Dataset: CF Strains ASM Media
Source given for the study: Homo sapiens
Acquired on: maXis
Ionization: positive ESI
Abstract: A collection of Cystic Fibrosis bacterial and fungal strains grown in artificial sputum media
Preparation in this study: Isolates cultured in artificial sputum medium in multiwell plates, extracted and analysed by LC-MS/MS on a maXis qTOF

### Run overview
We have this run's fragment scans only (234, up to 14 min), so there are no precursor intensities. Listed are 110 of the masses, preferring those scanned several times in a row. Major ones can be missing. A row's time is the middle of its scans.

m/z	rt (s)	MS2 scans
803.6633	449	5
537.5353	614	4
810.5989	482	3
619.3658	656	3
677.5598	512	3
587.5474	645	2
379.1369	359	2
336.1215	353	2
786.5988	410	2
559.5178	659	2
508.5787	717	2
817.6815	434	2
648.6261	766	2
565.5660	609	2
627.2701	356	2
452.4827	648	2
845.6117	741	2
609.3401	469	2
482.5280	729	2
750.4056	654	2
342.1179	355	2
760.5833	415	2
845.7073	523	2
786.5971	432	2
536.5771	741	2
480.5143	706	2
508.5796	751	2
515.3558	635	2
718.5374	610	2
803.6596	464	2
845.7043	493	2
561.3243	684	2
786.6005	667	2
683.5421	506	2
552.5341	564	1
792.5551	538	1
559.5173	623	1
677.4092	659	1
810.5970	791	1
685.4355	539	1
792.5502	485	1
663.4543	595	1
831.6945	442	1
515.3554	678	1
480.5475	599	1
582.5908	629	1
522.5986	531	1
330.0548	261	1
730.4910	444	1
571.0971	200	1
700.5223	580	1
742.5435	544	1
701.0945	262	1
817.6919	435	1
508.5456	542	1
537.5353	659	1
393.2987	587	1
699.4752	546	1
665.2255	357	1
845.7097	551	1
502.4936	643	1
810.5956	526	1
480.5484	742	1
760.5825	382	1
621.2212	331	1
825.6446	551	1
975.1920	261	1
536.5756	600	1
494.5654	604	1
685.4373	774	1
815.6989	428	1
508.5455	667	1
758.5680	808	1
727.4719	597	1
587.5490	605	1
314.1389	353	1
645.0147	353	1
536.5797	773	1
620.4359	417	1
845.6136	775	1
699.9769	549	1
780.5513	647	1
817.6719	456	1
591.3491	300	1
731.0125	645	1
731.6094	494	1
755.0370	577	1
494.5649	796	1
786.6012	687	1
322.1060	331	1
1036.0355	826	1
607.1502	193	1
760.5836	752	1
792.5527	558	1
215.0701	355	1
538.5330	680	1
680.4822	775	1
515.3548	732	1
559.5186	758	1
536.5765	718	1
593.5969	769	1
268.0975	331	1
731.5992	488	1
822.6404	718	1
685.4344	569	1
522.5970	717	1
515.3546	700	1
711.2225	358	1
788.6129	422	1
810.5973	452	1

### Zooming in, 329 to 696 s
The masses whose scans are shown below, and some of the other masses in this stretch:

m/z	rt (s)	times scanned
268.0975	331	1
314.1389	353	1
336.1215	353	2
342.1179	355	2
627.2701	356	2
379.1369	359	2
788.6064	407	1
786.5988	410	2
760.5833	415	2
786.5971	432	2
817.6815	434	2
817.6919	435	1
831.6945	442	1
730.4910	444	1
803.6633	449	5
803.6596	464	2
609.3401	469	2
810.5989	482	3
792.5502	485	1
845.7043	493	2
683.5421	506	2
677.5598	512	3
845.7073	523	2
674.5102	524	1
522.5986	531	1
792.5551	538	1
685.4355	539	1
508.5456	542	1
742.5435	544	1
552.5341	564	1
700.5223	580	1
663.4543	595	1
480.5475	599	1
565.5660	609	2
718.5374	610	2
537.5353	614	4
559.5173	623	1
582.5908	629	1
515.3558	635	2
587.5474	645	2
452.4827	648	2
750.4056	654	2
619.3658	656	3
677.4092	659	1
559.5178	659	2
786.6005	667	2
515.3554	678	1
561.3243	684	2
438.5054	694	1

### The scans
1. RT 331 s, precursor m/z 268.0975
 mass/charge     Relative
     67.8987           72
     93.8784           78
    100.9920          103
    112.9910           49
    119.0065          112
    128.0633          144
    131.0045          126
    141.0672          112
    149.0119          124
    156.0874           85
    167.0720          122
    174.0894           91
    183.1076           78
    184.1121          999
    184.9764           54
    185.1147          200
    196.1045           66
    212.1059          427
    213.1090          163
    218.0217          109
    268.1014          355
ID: Tentative composition C16H14NO3+. This ion alone may not settle the call.
Peak assignments:
212.1059: C14H14NO+ (C2O2 lost)
184.1121: C13H14N+ (C3O3 lost)

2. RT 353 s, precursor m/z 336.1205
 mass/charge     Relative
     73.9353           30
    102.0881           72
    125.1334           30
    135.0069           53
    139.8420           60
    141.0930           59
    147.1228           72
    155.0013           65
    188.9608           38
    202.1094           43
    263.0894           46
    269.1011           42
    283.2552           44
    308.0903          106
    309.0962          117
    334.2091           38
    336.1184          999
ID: Tentative composition C18H19NNaO4+.

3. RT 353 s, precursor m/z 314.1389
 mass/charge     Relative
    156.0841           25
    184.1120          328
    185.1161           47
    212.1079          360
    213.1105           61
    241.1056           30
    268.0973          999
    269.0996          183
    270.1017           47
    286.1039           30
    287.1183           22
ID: Likely Coumarin 314, CCOC(=O)c1cc2cc3c4c(c2oc1=O)CCCN4CCC3 (C18H19NO4, [M+H]+).
Chance of each structure for C18H19NO4 [M+H]+:
Coumarin 314, CCOC(=O)c1cc2cc3c4c(c2oc1=O)CCCN4CCC3 (0.86)
none of these (0.14)
Peak assignments:
268.0973: C16H14NO3+ (C2H6O lost)
212.1079: C14H14NO+ (C4H6O3 lost)
184.1120: C13H14N+ (C5H6O4 lost)

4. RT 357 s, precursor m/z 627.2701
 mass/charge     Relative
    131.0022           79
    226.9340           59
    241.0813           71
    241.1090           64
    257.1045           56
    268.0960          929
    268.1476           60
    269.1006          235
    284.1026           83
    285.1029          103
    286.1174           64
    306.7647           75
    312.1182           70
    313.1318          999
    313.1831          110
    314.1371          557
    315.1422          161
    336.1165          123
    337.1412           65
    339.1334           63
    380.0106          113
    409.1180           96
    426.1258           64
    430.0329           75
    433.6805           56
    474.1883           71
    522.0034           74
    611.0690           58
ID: Appears at about the same time as scan 3, and the two masses fit one molecule, C18H19NO4, as [M+H]+ there and [2M+H]+ here. That would make the ion C36H39N2O8+.
Peak assignments:
474.1883: C28H28NO6+ (C8H11NO2 lost)
409.1180: C25H17N2O4+
339.1334: C19H19N2O4+
314.1371: C18H20NO4+
313.1318: C21H17N2O+
285.1029: C19H13N2O+
268.0960: C16H14NO3+
241.0813: C10H13N2O5+

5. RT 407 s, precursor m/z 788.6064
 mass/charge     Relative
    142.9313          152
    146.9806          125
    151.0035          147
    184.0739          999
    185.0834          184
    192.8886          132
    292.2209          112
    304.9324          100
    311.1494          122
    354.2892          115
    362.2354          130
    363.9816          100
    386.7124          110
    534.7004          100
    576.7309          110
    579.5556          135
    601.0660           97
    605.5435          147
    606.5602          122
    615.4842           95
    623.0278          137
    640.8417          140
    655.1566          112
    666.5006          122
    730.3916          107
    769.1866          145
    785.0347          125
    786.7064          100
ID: Tentative composition C44H85NO8P+. What was isolated is the M+2 isotope of that ion.

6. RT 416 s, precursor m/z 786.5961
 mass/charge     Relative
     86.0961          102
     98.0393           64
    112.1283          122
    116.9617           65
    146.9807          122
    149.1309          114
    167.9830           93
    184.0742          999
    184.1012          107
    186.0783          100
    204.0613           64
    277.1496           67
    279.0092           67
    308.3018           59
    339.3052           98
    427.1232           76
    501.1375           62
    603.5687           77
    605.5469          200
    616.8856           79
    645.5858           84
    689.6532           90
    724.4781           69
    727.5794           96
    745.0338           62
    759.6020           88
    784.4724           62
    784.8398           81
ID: Tentative composition C44H85NO8P+.
Peak assignments:
645.5858: C42H77O4+ (C2H8NO4P lost)
603.5687: C40H75O3+ (C4H10NO5P lost)
339.3052: C25H39+
86.0961: C5H12N+

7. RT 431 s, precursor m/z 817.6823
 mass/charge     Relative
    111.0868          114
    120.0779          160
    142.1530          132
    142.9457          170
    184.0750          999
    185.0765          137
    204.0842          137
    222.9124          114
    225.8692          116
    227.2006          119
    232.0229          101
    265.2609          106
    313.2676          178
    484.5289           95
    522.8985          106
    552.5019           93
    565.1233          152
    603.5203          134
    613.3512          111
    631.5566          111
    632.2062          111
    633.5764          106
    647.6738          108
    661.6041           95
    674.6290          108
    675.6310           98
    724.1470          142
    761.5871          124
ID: Tentative composition C46H94N2O7P+. A better scan would help confirm this.

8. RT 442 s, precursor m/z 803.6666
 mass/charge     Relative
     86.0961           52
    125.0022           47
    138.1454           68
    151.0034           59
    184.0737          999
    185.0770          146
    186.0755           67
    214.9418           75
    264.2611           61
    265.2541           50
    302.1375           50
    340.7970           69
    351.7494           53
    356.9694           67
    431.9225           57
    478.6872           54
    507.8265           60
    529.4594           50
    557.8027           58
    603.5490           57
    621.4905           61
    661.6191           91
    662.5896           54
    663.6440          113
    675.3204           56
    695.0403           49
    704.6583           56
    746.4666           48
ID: Tentative composition C45H92N2O7P+. Likely class: Glycerophospholipids.
Peak assignments:
704.6583: C45H86NO4+
621.4905: C34H70O7P+ (C11H22N2 lost)
603.5490: C36H76O4P+
265.2541: C18H33O+
184.0737: C5H15NO4P+
86.0961: C5H12N+

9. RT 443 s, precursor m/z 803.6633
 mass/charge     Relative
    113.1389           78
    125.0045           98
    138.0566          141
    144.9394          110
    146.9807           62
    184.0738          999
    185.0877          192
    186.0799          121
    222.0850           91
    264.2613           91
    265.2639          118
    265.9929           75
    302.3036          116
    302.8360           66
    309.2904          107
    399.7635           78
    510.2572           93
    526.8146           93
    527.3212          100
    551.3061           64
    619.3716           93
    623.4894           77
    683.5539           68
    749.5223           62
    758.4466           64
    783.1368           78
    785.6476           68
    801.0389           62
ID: Tentative composition C45H92N2O7P+.
Peak assignments:
785.6476: C45H90N2O6P+ (H2O lost)
309.2904: C19H37N2O+
302.3036: C18H40NO2+
265.2639: C17H33N2+
184.0738: C5H15NO4P+

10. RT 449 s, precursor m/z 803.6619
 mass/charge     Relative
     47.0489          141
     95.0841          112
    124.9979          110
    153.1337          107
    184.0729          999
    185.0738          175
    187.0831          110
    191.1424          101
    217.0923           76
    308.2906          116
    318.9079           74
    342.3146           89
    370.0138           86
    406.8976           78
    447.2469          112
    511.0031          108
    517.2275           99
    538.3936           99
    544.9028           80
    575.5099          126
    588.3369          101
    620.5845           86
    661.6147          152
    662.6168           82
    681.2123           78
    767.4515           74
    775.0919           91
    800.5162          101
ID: Tentative composition C45H92N2O7P+.
Peak assignments:
662.6168: C39H85NO4P+ (C6H7NO3 lost)
342.3146: C24H40N+
191.1424: C13H19O+
187.0831: C4H16N2O4P+
184.0729: C5H15NO4P+
124.9979: C4HN2O3+
47.0489: C2H7O+

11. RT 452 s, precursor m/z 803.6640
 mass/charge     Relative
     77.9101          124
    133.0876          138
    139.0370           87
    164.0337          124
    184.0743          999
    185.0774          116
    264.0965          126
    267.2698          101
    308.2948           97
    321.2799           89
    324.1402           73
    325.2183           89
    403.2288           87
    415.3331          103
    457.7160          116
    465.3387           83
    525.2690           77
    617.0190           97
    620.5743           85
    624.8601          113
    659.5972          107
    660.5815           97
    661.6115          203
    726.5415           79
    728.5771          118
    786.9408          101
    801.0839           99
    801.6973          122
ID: Tentatively the lipid SM 40:1;O3 (C45H91N2O7P, [M+H]+).
Peak assignments:
325.2183: C22H29O2+
321.2799: C21H37O2+
308.2948: C20H38NO+
267.2698: C18H35O+
164.0337: C8H6NO3+

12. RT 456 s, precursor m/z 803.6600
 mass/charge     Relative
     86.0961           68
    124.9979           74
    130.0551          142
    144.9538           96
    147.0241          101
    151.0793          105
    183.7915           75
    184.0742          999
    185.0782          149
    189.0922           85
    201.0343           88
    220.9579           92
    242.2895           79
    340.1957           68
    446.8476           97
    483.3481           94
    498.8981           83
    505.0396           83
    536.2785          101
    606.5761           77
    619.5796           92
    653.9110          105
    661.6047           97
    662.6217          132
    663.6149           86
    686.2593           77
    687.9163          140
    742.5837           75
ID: Tentatively the lipid SM 40:1;O3 (C45H91N2O7P, [M+H]+). A better scan would help confirm this.
Peak assignments:
662.6217: C39H85NO4P+ (C6H7NO3 lost)
483.3481: C24H52O7P+
189.0922: C12H13O2+
124.9979: C4HN2O3+
86.0961: C5H12N+

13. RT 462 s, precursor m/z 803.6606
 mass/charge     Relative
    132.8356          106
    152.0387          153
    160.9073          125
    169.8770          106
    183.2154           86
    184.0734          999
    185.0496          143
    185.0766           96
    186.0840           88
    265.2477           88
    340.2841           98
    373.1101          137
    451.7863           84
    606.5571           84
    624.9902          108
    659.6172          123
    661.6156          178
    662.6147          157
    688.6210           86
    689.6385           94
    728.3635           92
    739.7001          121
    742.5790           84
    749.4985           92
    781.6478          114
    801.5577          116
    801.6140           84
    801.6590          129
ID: Tentative composition C45H92N2O7P+.
Peak assignments:
340.2841: C20H38NO3+
184.0734: C5H15NO4P+

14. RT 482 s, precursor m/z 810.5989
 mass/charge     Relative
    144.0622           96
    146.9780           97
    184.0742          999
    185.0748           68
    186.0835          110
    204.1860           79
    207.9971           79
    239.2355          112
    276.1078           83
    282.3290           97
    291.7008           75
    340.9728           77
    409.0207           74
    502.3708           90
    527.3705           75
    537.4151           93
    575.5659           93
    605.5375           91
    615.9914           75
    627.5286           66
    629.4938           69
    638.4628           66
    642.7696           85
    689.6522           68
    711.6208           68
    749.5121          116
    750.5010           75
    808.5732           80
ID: Likely the lipid PC 38:4 (C46H84NO8P, [M+H]+).
Peak assignments:
527.3705: C26H56O8P+
239.2355: C16H31O+

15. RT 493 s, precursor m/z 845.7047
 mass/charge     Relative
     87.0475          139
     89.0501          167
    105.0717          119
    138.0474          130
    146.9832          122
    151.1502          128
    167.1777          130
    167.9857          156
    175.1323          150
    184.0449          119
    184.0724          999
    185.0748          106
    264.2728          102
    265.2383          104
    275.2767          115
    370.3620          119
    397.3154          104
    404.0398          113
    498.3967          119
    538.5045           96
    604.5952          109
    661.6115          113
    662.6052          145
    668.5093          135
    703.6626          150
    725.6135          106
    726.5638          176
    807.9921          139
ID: Tentative composition C48H98N2O7P+. A better scan would help confirm this.
Peak assignments:
725.6135: C39H86N2O7P+ (C9H12 lost)
662.6052: C42H80NO4+
184.0724: C5H15NO4P+
175.1323: C9H19O3+
146.9832: C4H4O4P+

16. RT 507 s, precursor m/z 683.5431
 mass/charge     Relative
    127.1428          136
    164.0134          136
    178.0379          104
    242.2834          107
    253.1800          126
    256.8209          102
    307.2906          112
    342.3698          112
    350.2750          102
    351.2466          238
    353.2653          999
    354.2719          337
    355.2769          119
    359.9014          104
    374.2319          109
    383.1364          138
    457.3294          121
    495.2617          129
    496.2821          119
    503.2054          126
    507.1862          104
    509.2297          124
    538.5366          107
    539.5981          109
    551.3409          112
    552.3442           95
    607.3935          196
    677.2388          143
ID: The ion is C38H76NaO8+. A better scan would help confirm this. Some main peaks are unassigned, so the spectrum may be mixed.

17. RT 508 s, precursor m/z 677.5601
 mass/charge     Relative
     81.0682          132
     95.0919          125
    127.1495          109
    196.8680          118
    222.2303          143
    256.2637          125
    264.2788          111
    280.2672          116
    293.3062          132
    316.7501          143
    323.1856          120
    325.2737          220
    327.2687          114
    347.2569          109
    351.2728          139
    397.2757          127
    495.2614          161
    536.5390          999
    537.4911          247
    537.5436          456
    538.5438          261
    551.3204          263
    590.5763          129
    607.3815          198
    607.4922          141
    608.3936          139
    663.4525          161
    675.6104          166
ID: Mass differences fit C2H8NO4P to 536.5390. By mass alone: 127.1495 C9H19+. No confident formula. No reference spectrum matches.

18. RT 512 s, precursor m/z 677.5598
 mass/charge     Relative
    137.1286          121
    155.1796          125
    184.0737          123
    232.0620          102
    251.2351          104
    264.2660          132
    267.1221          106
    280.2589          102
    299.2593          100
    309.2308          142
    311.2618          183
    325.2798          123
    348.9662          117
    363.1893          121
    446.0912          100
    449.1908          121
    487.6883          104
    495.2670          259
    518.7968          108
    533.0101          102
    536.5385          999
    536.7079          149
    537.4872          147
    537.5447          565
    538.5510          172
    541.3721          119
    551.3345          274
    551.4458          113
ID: Tentative composition C37H78N2O6P+.

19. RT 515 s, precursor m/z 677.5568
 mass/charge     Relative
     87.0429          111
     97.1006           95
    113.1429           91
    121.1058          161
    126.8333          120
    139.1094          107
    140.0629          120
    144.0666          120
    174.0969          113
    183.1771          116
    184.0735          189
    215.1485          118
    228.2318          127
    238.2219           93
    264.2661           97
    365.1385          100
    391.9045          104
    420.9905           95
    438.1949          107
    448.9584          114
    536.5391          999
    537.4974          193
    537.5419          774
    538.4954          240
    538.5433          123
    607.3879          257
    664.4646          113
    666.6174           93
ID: Mass differences fit C2H8NO4P to 536.5391. By mass alone: 97.1006 C7H13+, 87.0429 C4H7O2+. No confident formula. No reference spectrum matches.

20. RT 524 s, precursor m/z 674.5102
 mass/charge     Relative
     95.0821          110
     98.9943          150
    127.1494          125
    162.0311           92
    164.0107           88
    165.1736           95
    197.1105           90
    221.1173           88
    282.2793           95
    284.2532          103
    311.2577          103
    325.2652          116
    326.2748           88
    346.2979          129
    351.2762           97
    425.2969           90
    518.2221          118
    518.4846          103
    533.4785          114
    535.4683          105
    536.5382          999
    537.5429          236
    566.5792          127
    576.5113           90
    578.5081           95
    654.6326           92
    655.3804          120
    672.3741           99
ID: Ranked ion formulas (unconfirmed): C37H73NO7P+, score 0.51. The first would be C37H72NO7P as [M+H]+. Under C37H73NO7P+: assigned product ions: 576.5113 C33H71NO4P+, 536.5382 C35H70NO2+, 346.2979 C19H40NO4+, 311.2577 C19H35O3+, 282.2793 C18H36NO+, 221.1173 C13H17O3+, 164.0107 C4H7NO4P+, 162.0311 C5H9NO3P+, 127.1494 C9H19+. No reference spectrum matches.

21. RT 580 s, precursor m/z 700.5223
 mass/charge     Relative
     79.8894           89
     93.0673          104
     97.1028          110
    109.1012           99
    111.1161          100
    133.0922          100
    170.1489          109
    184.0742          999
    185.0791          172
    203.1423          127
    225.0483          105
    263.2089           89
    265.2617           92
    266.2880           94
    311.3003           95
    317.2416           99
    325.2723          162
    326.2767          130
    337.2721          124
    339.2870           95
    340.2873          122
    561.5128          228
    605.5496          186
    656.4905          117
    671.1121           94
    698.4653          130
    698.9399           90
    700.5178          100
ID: By mass alone: 111.1161 C8H15+, 109.1012 C8H13+. No confident formula. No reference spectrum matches.

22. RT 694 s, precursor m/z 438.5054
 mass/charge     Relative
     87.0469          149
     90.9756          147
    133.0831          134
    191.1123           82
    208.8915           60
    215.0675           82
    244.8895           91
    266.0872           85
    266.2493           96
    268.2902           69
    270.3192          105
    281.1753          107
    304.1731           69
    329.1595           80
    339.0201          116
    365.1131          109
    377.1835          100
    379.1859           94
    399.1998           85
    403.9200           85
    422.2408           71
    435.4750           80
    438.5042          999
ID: Tentative composition C30H64N+. A better scan would help confirm this.

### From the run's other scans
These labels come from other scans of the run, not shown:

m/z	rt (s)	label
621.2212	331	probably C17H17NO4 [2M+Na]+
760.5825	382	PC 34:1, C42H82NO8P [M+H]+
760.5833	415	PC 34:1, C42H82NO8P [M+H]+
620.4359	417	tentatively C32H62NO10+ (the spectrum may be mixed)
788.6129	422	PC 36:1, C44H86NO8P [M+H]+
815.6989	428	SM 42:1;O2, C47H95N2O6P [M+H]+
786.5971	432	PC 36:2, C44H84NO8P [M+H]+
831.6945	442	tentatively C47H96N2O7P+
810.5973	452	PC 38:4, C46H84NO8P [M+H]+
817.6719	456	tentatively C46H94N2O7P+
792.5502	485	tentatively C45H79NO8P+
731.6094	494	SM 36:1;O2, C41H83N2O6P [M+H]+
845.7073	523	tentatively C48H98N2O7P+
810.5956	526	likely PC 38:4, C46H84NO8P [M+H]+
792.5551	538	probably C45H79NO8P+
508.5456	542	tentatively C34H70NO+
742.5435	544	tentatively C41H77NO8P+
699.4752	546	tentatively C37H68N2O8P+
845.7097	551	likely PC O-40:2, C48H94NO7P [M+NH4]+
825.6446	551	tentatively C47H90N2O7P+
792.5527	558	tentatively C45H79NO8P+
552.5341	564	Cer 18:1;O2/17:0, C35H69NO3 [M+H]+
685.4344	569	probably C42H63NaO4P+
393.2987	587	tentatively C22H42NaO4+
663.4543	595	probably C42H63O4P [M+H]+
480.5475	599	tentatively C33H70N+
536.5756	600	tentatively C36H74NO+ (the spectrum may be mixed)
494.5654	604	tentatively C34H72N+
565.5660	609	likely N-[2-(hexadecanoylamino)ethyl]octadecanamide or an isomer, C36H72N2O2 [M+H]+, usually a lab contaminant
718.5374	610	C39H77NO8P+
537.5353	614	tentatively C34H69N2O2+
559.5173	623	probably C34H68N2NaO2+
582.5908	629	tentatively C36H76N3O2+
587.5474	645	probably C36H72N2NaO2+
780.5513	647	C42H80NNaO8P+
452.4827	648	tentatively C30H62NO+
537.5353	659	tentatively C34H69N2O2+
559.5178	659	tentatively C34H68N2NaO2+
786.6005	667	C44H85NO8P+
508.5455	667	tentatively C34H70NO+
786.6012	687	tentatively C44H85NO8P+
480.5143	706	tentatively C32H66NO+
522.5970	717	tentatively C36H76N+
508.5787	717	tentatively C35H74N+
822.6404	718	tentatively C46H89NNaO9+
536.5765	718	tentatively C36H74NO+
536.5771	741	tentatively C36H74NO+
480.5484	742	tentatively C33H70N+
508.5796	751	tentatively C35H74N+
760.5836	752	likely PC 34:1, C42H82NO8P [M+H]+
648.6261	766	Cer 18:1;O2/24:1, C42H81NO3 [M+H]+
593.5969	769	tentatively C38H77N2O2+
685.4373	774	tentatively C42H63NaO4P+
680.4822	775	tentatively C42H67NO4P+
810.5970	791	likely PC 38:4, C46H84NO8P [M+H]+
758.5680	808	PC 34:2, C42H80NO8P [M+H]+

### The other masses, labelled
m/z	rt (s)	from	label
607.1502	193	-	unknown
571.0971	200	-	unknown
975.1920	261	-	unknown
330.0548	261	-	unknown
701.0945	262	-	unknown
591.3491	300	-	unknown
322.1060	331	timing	probably [M+Na]+ of the molecule that gives 621.2212 (C17H17NO4)
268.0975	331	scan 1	tentatively C16H14NO3+
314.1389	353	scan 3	likely Coumarin 314, C18H19NO4 [M+H]+, usually a lab contaminant
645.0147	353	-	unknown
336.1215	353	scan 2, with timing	probably [M+Na]+ of the molecule that gives 314.1389 (likely Coumarin 314), usually a lab contaminant
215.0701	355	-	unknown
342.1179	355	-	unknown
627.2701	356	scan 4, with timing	probably [2M+H]+ of the molecule that gives 314.1389 (likely Coumarin 314), usually a lab contaminant
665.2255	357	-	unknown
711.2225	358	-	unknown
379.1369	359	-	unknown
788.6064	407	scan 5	perhaps an isotope peak of C44H85NO8P+
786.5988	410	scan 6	tentatively C44H85NO8P+
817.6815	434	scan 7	tentatively C46H94N2O7P+
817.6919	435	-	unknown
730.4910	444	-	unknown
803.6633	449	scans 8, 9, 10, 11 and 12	tentatively SM 40:1;O3, C45H91N2O7P [M+H]+
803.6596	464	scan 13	tentatively C45H92N2O7P+
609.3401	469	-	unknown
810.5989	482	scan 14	likely PC 38:4, C46H84NO8P [M+H]+
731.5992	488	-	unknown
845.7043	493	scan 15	tentatively C48H98N2O7P+
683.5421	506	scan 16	probably C38H76NaO8+ (the spectrum may be mixed)
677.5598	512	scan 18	tentatively C37H78N2O6P+
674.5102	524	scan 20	unknown
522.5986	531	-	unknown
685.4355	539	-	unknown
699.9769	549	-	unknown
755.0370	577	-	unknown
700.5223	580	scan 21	unknown
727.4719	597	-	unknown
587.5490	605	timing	probably [M+Na]+ of the molecule that gives 565.5660 (likely N-[2-(hexadecanoylamino)ethyl]octadecanamide or an isomer), usually a lab contaminant
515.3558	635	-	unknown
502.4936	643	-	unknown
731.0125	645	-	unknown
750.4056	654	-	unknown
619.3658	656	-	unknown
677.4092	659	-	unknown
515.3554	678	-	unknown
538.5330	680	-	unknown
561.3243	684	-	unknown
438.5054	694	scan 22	tentatively C30H64N+
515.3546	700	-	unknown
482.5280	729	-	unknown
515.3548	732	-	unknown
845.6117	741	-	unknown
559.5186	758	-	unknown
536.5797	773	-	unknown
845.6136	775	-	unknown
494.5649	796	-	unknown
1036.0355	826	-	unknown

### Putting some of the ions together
- At 331 s, 2 masses probably come from one molecule, C17H17NO4: 621.2212 [2M+Na]+ and 322.1060 [M+Na]+.
- At 353 s, 3 masses probably come from one molecule, likely Coumarin 314 (C18H19NO4), usually a lab contaminant: 314.1389 [M+H]+, 336.1215 [M+Na]+ and 627.2701 [2M+H]+.
- At 609 s, 2 masses probably come from one molecule, likely N-[2-(hexadecanoylamino)ethyl]octadecanamide or an isomer (C36H72N2O2), usually a lab contaminant: 565.5660 [M+H]+ and 587.5490 [M+Na]+.